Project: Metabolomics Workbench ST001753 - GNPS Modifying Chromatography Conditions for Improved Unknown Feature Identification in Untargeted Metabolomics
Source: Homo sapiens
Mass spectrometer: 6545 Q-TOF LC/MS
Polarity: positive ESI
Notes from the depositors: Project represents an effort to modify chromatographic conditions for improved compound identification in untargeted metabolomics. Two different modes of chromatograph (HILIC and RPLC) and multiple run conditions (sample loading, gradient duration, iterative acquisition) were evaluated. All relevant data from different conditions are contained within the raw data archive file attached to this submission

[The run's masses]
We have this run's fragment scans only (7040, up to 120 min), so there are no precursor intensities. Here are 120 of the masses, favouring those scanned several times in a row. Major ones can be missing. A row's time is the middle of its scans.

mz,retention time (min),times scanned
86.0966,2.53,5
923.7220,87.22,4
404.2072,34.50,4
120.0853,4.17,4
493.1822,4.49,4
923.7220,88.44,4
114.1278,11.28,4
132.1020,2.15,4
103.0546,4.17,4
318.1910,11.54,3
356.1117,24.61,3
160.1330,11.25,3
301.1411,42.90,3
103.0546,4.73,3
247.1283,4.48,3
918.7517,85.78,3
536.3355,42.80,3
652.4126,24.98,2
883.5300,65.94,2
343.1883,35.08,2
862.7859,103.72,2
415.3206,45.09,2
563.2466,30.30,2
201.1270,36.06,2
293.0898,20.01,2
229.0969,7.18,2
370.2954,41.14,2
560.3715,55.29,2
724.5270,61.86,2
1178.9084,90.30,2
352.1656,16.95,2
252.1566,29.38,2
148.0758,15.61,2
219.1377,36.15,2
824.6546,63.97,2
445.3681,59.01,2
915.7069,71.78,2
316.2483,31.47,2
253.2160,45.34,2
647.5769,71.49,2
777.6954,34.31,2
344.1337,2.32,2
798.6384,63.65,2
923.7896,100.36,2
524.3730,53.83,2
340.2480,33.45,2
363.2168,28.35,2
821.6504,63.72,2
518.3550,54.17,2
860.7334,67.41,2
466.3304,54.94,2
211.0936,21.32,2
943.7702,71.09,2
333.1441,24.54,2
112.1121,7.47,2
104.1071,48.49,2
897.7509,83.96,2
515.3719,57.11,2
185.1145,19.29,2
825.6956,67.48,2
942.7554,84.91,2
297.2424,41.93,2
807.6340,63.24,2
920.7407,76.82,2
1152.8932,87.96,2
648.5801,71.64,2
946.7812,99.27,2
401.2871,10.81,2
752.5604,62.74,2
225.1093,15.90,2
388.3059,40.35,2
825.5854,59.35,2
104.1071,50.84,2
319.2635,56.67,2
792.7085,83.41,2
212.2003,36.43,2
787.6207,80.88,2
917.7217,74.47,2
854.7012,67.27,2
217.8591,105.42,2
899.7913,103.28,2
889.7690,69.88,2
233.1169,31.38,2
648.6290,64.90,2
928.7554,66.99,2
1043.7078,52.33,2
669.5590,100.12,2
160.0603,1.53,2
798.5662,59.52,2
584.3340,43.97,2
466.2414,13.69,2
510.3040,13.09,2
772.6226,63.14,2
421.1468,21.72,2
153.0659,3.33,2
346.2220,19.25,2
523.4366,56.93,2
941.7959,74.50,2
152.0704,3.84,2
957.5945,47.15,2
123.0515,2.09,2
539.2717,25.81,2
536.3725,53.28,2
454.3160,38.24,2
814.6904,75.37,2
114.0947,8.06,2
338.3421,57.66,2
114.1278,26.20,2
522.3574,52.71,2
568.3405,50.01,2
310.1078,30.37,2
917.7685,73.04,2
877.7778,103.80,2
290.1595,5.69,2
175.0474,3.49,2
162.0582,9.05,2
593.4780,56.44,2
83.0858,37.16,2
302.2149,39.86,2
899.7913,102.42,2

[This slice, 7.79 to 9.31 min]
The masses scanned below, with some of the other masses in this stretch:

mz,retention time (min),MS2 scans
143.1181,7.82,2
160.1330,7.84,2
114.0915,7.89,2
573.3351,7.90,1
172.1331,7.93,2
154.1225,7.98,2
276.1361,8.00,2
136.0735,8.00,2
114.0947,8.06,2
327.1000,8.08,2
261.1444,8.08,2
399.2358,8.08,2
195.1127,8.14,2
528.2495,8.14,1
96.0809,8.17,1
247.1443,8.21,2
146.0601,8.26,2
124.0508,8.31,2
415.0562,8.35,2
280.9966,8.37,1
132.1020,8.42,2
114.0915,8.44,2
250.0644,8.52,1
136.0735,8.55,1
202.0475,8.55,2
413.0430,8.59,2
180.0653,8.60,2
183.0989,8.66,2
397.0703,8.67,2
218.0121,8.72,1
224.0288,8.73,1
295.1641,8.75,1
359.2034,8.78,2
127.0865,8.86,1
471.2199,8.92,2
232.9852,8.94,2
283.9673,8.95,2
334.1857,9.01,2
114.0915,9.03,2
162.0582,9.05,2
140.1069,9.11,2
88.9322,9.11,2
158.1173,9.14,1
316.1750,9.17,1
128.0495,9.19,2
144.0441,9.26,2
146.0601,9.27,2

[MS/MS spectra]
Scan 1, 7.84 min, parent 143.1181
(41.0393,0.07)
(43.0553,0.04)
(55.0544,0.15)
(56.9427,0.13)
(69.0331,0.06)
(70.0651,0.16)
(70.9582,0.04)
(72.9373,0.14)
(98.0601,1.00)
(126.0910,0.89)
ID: C7H15N2O+; most likely C7H14N2O as [M+H]+. No structure assigned. Likely class: Pyrrolidines.
Chance of each structure for C7H14N2O [M+H]+: 1-(3-aminopropyl)pyrrolidin-2-one, NCCCN1CCCC1=O 0.57 | not listed 0.43
Peaks: 126.0910 C7H12NO+ (loss of NH3) | 98.0601 C5H8NO+ (loss of C2H7N) | 70.0651 C4H8N+ (loss of C3H7NO) | 69.0331 C4H5O+ (loss of C3H10N2) | 55.0544 C4H7+ (loss of C3H8N2O) | 41.0393 C3H5+ (loss of C4H10N2O)

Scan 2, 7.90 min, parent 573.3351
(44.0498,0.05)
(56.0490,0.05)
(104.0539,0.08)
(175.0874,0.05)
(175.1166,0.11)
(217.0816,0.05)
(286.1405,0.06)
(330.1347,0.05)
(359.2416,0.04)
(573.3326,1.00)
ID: Low-mass fragments fit 56.0490 C3H6N+, 44.0498 C2H6N+.

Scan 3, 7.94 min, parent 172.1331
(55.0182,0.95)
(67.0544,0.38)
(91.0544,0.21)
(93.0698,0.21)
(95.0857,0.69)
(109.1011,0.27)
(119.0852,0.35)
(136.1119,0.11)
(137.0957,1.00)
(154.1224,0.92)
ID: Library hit: gabapentin; C9H17NO2; [M+H]+; NCC1(CC(=O)O)CCCCC1. Belongs to Organic acids and derivatives / Carboxylic acids and derivatives.
Peaks: 154.1224 C9H16NO+ (loss of H2O) | 137.0957 C9H13O+ (loss of H2O + NH3) | 136.1119 C9H14N+ (loss of 2 H2O) | 119.0852 C9H11+ (loss of 2 H2O + NH3) | 109.1011 C8H13+ (loss of CH5NO2) | 95.0857 C7H11+ (loss of C2H7NO2) | 93.0698 C7H9+ | 91.0544 C7H7+ | 67.0544 C5H7+ (loss of C4H11NO2) | 55.0182 C3H3O+ (loss of C6H15NO)

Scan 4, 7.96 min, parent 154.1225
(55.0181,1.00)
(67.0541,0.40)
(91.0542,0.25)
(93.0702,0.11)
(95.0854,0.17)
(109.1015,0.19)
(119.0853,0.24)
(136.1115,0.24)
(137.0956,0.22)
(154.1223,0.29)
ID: Comes out with scan 3, and together they fit one molecule, C9H17NO2, as [M+H]+ there and [M+H-H2O]+ here. That would make the ion C9H16NO+.
Peaks: 154.1223 C9H16NO+ (precursor) | 137.0956 C9H13O+ (loss of NH3) | 136.1115 C9H14N+ (loss of H2O) | 119.0853 C9H11+ (loss of H2O + NH3) | 109.1015 C8H13+ (loss of CH3NO) | 95.0854 C7H11+ (loss of C2H5NO) | 93.0702 C7H9+ (loss of C2H7NO) | 91.0542 C7H7+ | 67.0541 C5H7+ (loss of C4H9NO) | 55.0181 C3H3O+ (loss of C6H13N)

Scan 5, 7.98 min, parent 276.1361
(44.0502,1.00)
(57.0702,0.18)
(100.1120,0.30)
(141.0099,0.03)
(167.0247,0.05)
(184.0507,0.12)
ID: Formula candidates: C12H23NO4P+, score 0.71. The first would be C12H22NO4P as [M+H]+. If C12H23NO4P+: fragments: 100.1120 C6H14N+, 57.0702 C4H9+, 44.0502 C2H6N+.

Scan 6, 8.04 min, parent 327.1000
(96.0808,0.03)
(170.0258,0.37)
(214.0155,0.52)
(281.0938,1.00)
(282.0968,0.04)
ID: Mass differences fit CH2O2 to 281.0938. Formula candidates: C14H19N2O5S+, score 0.37.

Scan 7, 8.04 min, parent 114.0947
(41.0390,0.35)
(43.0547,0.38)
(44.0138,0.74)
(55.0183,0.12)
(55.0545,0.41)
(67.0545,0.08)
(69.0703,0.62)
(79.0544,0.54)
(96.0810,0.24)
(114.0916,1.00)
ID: Unknown.

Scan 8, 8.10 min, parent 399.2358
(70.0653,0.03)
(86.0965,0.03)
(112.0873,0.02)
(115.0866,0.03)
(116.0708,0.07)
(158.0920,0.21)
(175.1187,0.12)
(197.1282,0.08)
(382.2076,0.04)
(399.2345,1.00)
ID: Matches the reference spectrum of Pyroglutamylisoleucylarginine. Formula C17H30N6O5, ion [M+H]+, structure O=C1CCC(C(=O)NC(C(=O)NC(CCCN=C(N)N)C(=O)O)C(C)CC)N1. No standard was run, so an isomer is possible. Class: Polypeptides.
Peaks: 399.2345 C17H31N6O5+ (precursor) | 382.2076 C17H28N5O5+ (loss of NH3) | 197.1282 C10H17N2O2+ | 175.1187 C6H15N4O2+ | 158.0920 C6H12N3O2+ | 116.0708 C5H10NO2+ | 115.0866 C5H11N2O+ | 112.0873 C5H10N3+ | 86.0965 C5H12N+ | 70.0653 C4H8N+

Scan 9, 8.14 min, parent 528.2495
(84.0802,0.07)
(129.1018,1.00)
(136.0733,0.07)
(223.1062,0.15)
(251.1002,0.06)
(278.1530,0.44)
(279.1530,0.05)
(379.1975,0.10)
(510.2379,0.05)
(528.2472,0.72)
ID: C23H38N5O7S+; most likely C23H37N5O7S as [M+H]+. No structure assigned. Likely class: Polypeptides.
Chance of each structure for C23H37N5O7S [M+H]+: CSCCC(NC(=O)C(CCCCN)NC(=O)C(Cc1ccc(O)cc1)NC(=O)C(N)CO)C(=O)O (in silico) 0.17 | not listed 0.83
Peaks: 528.2472 C23H38N5O7S+ (precursor) | 510.2379 C23H36N5O6S+ (loss of H2O) | 379.1975 C18H27N4O5+ (loss of C5H11NO2S) | 129.1018 C6H13N2O+ | 84.0802 C5H10N+

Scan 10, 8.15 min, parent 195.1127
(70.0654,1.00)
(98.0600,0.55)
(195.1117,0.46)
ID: Ion formula C10H15N2O2+; adduct and structure open.
Peaks: 195.1117 C10H15N2O2+ (precursor) | 98.0600 C5H8NO+ (loss of C5H7NO) | 70.0654 C4H8N+ (loss of C6H7NO2)

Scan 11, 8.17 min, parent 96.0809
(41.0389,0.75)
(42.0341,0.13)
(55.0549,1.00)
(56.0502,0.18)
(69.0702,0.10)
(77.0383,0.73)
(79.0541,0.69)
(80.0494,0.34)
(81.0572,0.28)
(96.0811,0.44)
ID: Ion formula C6H10N+; adduct and structure open.
Peaks: 96.0811 C6H10N+ (precursor) | 80.0494 C5H6N+ (loss of CH4) | 79.0541 C6H7+ (loss of NH3) | 69.0702 C5H9+ (loss of HCN) | 56.0502 C3H6N+ (loss of C3H4) | 55.0549 C4H7+ (loss of C2H3N) | 42.0341 C2H4N+ (loss of C4H6) | 41.0389 C3H5+ (loss of C3H5N)

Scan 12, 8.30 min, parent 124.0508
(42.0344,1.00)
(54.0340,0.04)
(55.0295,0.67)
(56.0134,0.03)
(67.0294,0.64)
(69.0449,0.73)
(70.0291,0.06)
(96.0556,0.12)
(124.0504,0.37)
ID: C5H6N3O+; most likely C5H5N3O as [M+H]+. No structure assigned.
Peaks: 124.0504 C5H6N3O+ (precursor) | 96.0556 C4H6N3+ (loss of CO) | 70.0291 C3H4NO+ (loss of C2H2N2) | 69.0449 C3H5N2+ (loss of C2HNO) | 67.0294 C3H3N2+ (loss of C2H3NO) | 55.0295 C2H3N2+ (loss of C3H3NO) | 42.0344 C2H4N+ (loss of C3H2N2O)

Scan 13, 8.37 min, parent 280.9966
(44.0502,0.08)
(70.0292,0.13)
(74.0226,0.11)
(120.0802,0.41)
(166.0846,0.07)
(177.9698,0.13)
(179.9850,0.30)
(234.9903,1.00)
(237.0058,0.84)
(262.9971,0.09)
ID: Mass differences fit CO2 to 237.0058, CH2O2 to 234.9903. Low-mass fragments fit 70.0292 C3H4NO+.

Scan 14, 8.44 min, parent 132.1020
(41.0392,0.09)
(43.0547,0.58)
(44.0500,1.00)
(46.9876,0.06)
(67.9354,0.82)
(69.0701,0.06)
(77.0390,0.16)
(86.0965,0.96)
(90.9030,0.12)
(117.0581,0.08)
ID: [M+H]+ of C6H13NO2; a weak lead is Leucine, CC(C)CC(N)C(=O)O or something close to it. Likely class: Carboxylic acids and derivatives.
Peaks: 86.0965 C5H12N+ (loss of CH2O2) | 69.0701 C5H9+ (loss of CH5NO2) | 44.0500 C2H6N+ (loss of C4H8O2) | 43.0547 C3H7+ (loss of C3H7NO2) | 41.0392 C3H5+ (loss of C3H9NO2)

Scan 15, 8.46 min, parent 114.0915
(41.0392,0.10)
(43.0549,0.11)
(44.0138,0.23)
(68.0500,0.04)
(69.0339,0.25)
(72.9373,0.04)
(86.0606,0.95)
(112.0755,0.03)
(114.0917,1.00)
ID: C6H11NO, seen as [M+H]+. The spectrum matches 1-Ethyl-2-pyrrolidinone, N1(CC)CCCC1=O (MSI level 2).
Peaks: 114.0917 C6H12NO+ (precursor) | 86.0606 C4H8NO+ (loss of C2H4) | 69.0339 C4H5O+ (loss of C2H7N) | 68.0500 C4H6N+ (loss of C2H6O) | 44.0138 CH2NO+ (loss of C5H10) | 43.0549 C3H7+ (loss of C3H5NO) | 41.0392 C3H5+ (loss of C3H7NO)

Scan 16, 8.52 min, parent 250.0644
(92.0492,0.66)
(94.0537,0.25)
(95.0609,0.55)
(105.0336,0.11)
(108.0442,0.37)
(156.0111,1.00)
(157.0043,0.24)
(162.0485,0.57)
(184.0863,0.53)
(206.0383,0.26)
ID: C11H11N3O2S, seen as [M+H]+; assigned to Sulfapyridine, Nc1ccc(S(=O)(=O)Nc2ccccn2)cc1. Likely class: Benzene and substituted derivatives.
Chance of each structure for C11H11N3O2S [M+H]+: Sulfapyridine, Nc1ccc(S(=O)(=O)Nc2ccccn2)cc1 0.90 | not listed 0.10
Peaks: 206.0383 C9H8N3OS+ (loss of C2H4O) | 184.0863 C11H10N3+ (loss of H2O2S) | 162.0485 C10H10S+• | 156.0111 C6H6NO2S+ (*S(=O)(=O)c1ccc(N)cc1) | 108.0442 C6H6NO+ (loss of C5H6N2OS) | 105.0336 C7H5O+ (loss of C4H7N3OS) | 95.0609 C5H7N2+ (*Nc1ccccn1) | 92.0492 C6H6N+ (*c1ccc(N)cc1)

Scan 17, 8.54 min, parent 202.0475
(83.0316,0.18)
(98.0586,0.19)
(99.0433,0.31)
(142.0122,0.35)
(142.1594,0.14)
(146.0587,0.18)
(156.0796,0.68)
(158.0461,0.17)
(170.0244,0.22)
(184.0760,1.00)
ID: Unknown.

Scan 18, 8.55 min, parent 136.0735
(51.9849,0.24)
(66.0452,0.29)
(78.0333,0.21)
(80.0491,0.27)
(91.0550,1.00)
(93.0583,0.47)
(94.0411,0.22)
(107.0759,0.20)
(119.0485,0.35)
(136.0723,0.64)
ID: Ion formula C6H11NNaO+; adduct and structure open. This ion alone may not settle the call.

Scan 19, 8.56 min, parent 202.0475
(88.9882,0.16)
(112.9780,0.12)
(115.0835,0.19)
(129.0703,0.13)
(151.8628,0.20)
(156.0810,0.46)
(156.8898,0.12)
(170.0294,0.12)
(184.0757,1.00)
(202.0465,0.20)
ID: Unassigned.

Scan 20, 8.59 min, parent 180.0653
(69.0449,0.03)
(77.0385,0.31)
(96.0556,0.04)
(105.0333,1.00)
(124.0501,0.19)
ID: Ion formula C9H10NO3+; adduct and structure open. Likely class: Benzene and substituted derivatives.
Peaks: 105.0333 C7H5O+ (loss of C2H5NO2) | 77.0385 C6H5+ (loss of C3H5NO3)

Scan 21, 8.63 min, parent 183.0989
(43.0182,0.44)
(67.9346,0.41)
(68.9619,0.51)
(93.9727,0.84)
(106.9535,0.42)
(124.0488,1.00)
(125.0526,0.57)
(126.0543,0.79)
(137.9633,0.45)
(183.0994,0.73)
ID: Low-mass fragments fit 43.0182 C2H3O+.

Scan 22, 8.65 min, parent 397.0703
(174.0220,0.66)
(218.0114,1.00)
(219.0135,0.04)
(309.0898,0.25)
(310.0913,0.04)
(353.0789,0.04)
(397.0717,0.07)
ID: Formula candidates: C16H17N2O8S+, score 0.76. The first would be C16H16N2O8S as [M+H]+. If C16H17N2O8S+: peaks explained: 309.0898 C14H17N2O4S+, 218.0114 C7H8NO5S+, 174.0220 C6H8NO3S+.

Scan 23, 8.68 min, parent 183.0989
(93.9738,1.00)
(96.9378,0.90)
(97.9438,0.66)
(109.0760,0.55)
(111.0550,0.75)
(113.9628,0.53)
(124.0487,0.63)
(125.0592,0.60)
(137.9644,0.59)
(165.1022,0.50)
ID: Best ion formula, uncertain: C6H11N6O+. The call may need more than this one scan. Much of the strong signal is not assigned to this ion.

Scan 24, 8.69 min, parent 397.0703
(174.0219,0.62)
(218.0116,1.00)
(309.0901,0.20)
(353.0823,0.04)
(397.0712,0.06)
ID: Formula candidates: C16H17N2O8S+, score 0.79. The first would be C16H16N2O8S as [M+H]+. If C16H17N2O8S+: peaks explained: 309.0901 C14H17N2O4S+, 218.0116 C7H8NO5S+, 174.0219 C6H8NO3S+.

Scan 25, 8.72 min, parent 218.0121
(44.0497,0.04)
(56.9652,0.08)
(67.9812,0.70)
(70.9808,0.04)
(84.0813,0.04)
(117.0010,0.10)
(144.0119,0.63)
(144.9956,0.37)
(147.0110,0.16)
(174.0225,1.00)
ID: Probably not a sample metabolite as such: calcium adduct ion, CaC9H8NO3+.

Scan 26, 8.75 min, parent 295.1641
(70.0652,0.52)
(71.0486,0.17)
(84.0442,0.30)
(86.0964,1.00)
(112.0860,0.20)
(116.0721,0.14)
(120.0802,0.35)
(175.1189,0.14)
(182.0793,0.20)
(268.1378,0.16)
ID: Low-mass fragments fit 120.0802 C8H10N+, 112.0860 C5H10N3+, 86.0964 C5H12N+, 84.0442 C4H6NO+, 70.0652 C4H8N+.

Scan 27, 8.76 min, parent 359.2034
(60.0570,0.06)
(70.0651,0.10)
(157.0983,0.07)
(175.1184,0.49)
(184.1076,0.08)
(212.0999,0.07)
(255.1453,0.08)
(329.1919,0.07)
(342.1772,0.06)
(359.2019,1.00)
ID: [M+H]+ of C14H26N6O5; a weak lead is Ser-Pro-Arg, NC(N)=NCCCC(NC(=O)C1CCCN1C(=O)C(N)CO)C(=O)O or something close to it. Likely class: Polypeptides.
Peaks: 359.2019 C14H27N6O5+ (precursor) | 342.1772 C14H24N5O5+ (loss of NH3) | 329.1919 C13H25N6O4+ (loss of CH2O) | 255.1453 C11H19N4O3+ (loss of C3H8N2O2) | 184.1076 C8H14N3O2+ (loss of C6H13N3O3) | 175.1184 C6H15N4O2+ (loss of C8H12N2O3) | 70.0651 C4H8N+

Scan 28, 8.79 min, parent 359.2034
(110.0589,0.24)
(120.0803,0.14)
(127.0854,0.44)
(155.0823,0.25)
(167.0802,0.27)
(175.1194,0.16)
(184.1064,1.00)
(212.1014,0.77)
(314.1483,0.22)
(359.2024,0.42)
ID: [M+H]+ of C14H26N6O5; a weak lead is Ser-Pro-Arg, NC(N)=NCCCC(NC(=O)C1CCCN1C(=O)C(N)CO)C(=O)O or something close to it. Likely class: Polypeptides. This scan alone may not settle the call.
Peaks: 359.2024 C14H27N6O5+ (precursor) | 212.1014 C7H12N6O2+• | 184.1064 C6H12N6O+• | 175.1194 C6H15N4O2+ (loss of C8H12N2O3) | 127.0854 C6H11N2O+ | 120.0803 C8H10N+ | 110.0589 C6H8NO+

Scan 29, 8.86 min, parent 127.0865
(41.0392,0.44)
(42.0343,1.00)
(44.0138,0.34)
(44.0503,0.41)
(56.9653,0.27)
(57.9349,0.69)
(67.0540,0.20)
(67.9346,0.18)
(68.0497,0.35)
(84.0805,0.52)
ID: Best ion formula, uncertain: C6H11N2O+. The call may need more than this one scan.
Chance of each structure for C6H10N2O [M+H]+: C=CC1NC(=O)NC1C (in silico) 0.08 | 5,6-dimethyl-3,4-dihydro-1H-pyrimidin-2-one, CC1=C(C)NC(=O)NC1 0.05 | 4-ethyl-5,6-dihydro-1H-pyrimidin-2-one, CCC1=NC(=O)NCC1 0.04 | 3,3a,4,5,6,6a-hexahydro-1H-cyclopenta[d]imidazol-2-one, O=C1NC2CCCC2N1 0.03 | not listed 0.80
Peaks: 84.0805 C5H10N+ (loss of HNCO) | 68.0497 C4H6N+ (loss of C2H5NO) | 67.0540 C5H7+ (loss of CH4N2O) | 44.0503 C2H6N+ (loss of C4H5NO) | 44.0138 CH2NO+ (loss of C5H9N) | 42.0343 C2H4N+ (loss of C4H7NO) | 41.0392 C3H5+ (loss of C3H6N2O)

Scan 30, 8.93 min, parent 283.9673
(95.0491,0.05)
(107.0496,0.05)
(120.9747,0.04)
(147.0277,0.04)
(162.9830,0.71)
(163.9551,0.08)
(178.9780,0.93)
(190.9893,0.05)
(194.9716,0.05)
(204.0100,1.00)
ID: Probably not a sample metabolite as such: iron adduct ion, FeC9H10NO4S+.

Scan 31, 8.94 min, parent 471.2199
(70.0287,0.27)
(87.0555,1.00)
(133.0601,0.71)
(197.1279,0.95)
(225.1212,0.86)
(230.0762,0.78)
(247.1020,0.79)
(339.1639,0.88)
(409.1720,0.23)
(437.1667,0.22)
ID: Ion formula C19H31N6O8+; adduct and structure open. Likely class: Polypeptides.
Peaks: 409.1720 C18H25N4O7+ (loss of CH6N2O) | 339.1639 C15H23N4O5+ (loss of C4H8N2O3) | 247.1020 C8H15N4O5+ | 230.0762 C8H12N3O5+ | 197.1279 C10H17N2O2+ | 133.0601 C4H9N2O3+ | 87.0555 C3H7N2O+ | 70.0287 C3H4NO+

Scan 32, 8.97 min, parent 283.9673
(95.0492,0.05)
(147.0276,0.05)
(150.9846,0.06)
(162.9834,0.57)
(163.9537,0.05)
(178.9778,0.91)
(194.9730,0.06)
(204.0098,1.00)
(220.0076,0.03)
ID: Probably not a sample metabolite as such: iron adduct ion, FeC9H10NO4S+.

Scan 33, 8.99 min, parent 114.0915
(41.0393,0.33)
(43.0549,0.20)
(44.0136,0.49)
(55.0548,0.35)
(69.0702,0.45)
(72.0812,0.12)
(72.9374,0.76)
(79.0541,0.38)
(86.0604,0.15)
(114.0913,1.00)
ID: [M+H]+ of C6H11NO; best candidate, uncertain: Caprolactam, OC1=NCCCCC1. Likely class: Lactams.
Chance of each structure for C6H11NO [M+H]+: Caprolactam, OC1=NCCCCC1 0.63 | not listed 0.37
Peaks: 114.0913 C6H12NO+ (precursor) | 86.0604 C4H8NO+ (loss of C2H4) | 79.0541 C6H7+ (loss of H2O + NH3) | 72.0812 C4H10N+ (loss of C2H2O) | 69.0702 C5H9+ (loss of CH3NO) | 55.0548 C4H7+ (loss of C2H5NO) | 44.0136 CH2NO+ (loss of C5H10) | 43.0549 C3H7+ (loss of C3H5NO) | 41.0393 C3H5+ (loss of C3H7NO)

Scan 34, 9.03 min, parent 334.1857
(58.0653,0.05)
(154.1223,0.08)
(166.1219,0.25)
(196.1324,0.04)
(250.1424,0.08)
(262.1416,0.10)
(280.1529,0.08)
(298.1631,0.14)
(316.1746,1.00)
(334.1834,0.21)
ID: C15H28NO7+; most likely C15H27NO7 as [M+H]+. No structure assigned.
Peaks: 334.1834 C15H28NO7+ (precursor) | 316.1746 C15H26NO6+ (loss of H2O) | 298.1631 C15H24NO5+ (loss of 2 H2O) | 280.1529 C15H22NO4+ (loss of 3 H2O) | 250.1424 C14H20NO3+ | 196.1324 C11H18NO2+ (loss of C4H10O5) | 166.1219 C10H16NO+ (loss of C5H12O6) | 154.1223 C9H16NO+ (loss of C6H12O6) | 58.0653 C3H8N+

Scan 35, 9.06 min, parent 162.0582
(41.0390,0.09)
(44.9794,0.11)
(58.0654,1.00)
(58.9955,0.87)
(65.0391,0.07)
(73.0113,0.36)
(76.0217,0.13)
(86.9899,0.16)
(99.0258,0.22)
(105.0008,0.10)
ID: C6H12NO2S+; most likely C6H11NO2S as [M+H]+. No structure assigned. Likely class: Carboxylic acids and derivatives.
Chance of each structure for C6H11NO2S [M+H]+: CC1(C)NC(C(=O)O)CS1 0.29 | 2-ethyl-1,3-thiazolidine-4-carboxylic acid, CCC1NC(C(=O)O)CS1 0.24 | 6-methylthiomorpholine-3-carboxylic acid, CC1CNC(C(=O)O)CS1 0.04 | not listed 0.43
Peaks: 105.0008 C3H5O2S+ (loss of C3H7N) | 99.0258 C5H7S+ (loss of CH5NO2) | 86.9899 C3H3OS+ (loss of C3H9NO) | 76.0217 C2H6NS+ (loss of C4H6O2) | 73.0113 C3H5S+ (loss of C3H7NO2) | 65.0391 C5H5+ | 58.9955 C2H3S+ (loss of C4H9NO2) | 58.0654 C3H8N+ (loss of C3H4O2S) | 44.9794 CHS+ (loss of C5H11NO2) | 41.0390 C3H5+ (loss of C3H7NO2S)

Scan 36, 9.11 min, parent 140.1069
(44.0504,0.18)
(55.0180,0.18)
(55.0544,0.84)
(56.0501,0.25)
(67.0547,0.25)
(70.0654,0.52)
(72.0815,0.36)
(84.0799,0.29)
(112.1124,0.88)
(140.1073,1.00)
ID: Ion formula C8H14NO+; adduct and structure open.
Peaks: 140.1073 C8H14NO+ (precursor) | 112.1124 C7H14N+ (loss of CO) | 84.0799 C5H10N+ (loss of C3H4O) | 72.0815 C4H10N+ (loss of C4H4O) | 70.0654 C4H8N+ (loss of C4H6O) | 67.0547 C5H7+ (loss of C3H7NO) | 56.0501 C3H6N+ (loss of C5H8O) | 55.0544 C4H7+ (loss of C4H7NO) | 55.0180 C3H3O+ (loss of C5H11N) | 44.0504 C2H6N+ (loss of C6H8O)

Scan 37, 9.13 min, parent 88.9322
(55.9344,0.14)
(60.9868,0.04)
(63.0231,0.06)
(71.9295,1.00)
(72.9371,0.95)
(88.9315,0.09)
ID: Reads as inorganic or metal-containing ion.

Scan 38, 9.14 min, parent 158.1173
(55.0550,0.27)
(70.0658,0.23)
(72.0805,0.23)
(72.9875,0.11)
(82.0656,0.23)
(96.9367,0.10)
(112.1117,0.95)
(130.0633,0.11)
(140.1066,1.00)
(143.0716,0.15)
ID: C8H16NO2+; most likely C8H15NO2 as [M+H]+. No structure assigned.
Peaks: 140.1066 C8H14NO+ (loss of H2O) | 112.1117 C7H14N+ (loss of CH2O2) | 82.0656 C5H8N+ (loss of C3H8O2) | 72.0805 C4H10N+ (loss of C4H6O2) | 70.0658 C4H8N+ (loss of C4H8O2) | 55.0550 C4H7+ (loss of C4H9NO2)

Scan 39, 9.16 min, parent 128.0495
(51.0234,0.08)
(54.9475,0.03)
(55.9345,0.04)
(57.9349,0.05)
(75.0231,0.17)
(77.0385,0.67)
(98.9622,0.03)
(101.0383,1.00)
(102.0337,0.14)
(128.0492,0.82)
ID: C9H6N+; most likely C9H5N as [M+H]+. No structure assigned.
Chance of each structure for C9H5N [M+H]+: 2,4-diethynylpyridine, C#Cc1ccnc(C#C)c1 0.07 | 3,4-diethynylpyridine, C#Cc1ccncc1C#C 0.03 | not listed 0.90
Peaks: 128.0492 C9H6N+ (precursor) | 102.0337 C7H4N+ (loss of C2H2) | 101.0383 C8H5+ (loss of HCN) | 51.0234 C4H3+ (loss of C5H3N)

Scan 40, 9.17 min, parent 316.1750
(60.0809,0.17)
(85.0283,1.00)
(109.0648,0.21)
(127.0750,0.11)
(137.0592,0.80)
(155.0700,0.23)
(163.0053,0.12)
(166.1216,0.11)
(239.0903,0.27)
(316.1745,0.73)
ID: [M+H]+ of CAR 8:2;O2, C15H25NO6 (rule-based lipid annotation).
Peaks: 316.1745 C15H26NO6+ (precursor) | 239.0903 C12H15O5+ | 166.1216 C10H16NO+ (loss of C5H10O5) | 155.0700 C8H11O3+ (loss of C7H15NO3) | 137.0592 C8H9O2+ (loss of C7H17NO4) | 127.0750 C7H11O2+ (loss of C8H15NO4) | 109.0648 C7H9O+ | 85.0283 C4H5O2+ | 60.0809 C3H10N+

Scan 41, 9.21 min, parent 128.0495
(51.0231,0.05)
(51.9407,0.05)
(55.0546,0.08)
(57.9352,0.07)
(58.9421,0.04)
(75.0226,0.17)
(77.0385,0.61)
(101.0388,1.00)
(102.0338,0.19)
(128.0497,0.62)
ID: C9H6N+; most likely C9H5N as [M+H]+. No structure assigned.
Chance of each structure for C9H5N [M+H]+: 2,4-diethynylpyridine, C#Cc1ccnc(C#C)c1 0.07 | 3,4-diethynylpyridine, C#Cc1ccncc1C#C 0.03 | not listed 0.90
Peaks: 128.0497 C9H6N+ (precursor) | 102.0338 C7H4N+ (loss of C2H2) | 101.0388 C8H5+ (loss of HCN) | 51.0231 C4H3+ (loss of C5H3N)

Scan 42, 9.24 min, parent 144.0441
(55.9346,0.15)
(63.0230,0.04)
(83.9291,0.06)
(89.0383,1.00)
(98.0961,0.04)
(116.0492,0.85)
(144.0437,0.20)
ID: C9H6NO+; most likely C9H5NO as [M+H]+. No structure assigned.
Peaks: 144.0437 C9H6NO+ (precursor) | 116.0492 C8H6N+ (loss of CO) | 89.0383 C7H5+ (loss of C2HNO)

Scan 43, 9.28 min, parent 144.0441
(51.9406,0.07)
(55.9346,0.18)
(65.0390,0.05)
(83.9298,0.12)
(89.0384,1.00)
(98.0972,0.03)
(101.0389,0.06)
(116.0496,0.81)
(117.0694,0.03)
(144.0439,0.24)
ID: C9H6NO+; most likely C9H5NO as [M+H]+. No structure assigned.
Peaks: 144.0439 C9H6NO+ (precursor) | 116.0496 C8H6N+ (loss of CO) | 101.0389 C8H5+ (loss of HNCO) | 89.0384 C7H5+ (loss of C2HNO)

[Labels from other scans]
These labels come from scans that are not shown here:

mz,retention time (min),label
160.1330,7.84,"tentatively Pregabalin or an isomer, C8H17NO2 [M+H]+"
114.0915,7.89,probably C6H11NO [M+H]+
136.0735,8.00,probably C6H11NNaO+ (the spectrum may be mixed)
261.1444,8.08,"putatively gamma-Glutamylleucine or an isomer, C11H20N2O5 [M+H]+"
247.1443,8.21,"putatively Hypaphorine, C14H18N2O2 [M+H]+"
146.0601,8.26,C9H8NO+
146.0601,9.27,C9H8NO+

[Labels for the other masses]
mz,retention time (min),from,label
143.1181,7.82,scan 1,probably C7H14N2O [M+H]+
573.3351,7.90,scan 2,no label
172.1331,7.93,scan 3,"putatively gabapentin, C9H17NO2 [M+H]+"
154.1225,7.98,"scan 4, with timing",probably [M+H-H2O]+ of the molecule that gives 172.1331 (putatively gabapentin)
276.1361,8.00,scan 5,no label
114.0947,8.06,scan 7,no label
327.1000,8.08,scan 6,no label
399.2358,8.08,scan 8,"putatively Pyroglutamylisoleucylarginine or an isomer, C17H30N6O5 [M+H]+"
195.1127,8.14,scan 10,C10H15N2O2+
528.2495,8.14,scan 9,probably C23H37N5O7S [M+H]+
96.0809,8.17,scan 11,C6H10N+
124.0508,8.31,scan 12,probably C5H5N3O [M+H]+
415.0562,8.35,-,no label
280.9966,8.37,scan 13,no label
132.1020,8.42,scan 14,"tentatively Leucine or an isomer, C6H13NO2 [M+H]+"
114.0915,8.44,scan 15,"putatively 1-Ethyl-2-pyrrolidinone, C6H11NO [M+H]+, usually a lab contaminant"
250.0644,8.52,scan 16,"Sulfapyridine, C11H11N3O2S [M+H]+, often an added standard"
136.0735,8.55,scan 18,probably C6H11NNaO+
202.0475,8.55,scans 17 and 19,no label
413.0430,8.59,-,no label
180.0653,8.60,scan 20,C9H10NO3+
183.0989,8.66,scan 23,tentatively C6H11N6O+ (the spectrum may be mixed)
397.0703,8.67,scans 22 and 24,no label
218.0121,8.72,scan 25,probably a calcium adduct ion
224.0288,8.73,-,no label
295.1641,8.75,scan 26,no label
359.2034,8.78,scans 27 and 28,"tentatively Ser-Pro-Arg or an isomer, C14H26N6O5 [M+H]+"
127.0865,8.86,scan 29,tentatively C6H11N2O+
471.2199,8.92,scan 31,C19H31N6O8+
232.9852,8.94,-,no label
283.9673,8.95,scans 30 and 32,probably an iron adduct ion
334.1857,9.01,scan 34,probably C15H27NO7 [M+H]+
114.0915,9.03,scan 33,"tentatively Caprolactam, C6H11NO [M+H]+, usually a lab contaminant"
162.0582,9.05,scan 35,probably C6H11NO2S [M+H]+
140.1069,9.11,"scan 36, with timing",probably [M+H-H2O]+ of the molecule that gives 158.1173 (C8H15NO2)
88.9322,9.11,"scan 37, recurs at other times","probably an inorganic or metal-containing ion (perhaps background, or a peak's tail)"
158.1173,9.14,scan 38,probably C8H15NO2 [M+H]+
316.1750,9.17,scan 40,"CAR 8:2;O2, C15H25NO6 [M+H]+"
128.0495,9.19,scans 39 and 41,probably C9H5N [M+H]+
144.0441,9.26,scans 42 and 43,probably C9H5NO [M+H]+

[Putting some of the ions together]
- At 7.93 min, 2 masses probably come from one molecule, putatively gabapentin (C9H17NO2): 172.1331 [M+H]+ and 154.1225 [M+H-H2O]+.
- At 9.14 min, 2 masses probably come from one molecule, C8H15NO2: 158.1173 [M+H]+ and 140.1069 [M+H-H2O]+.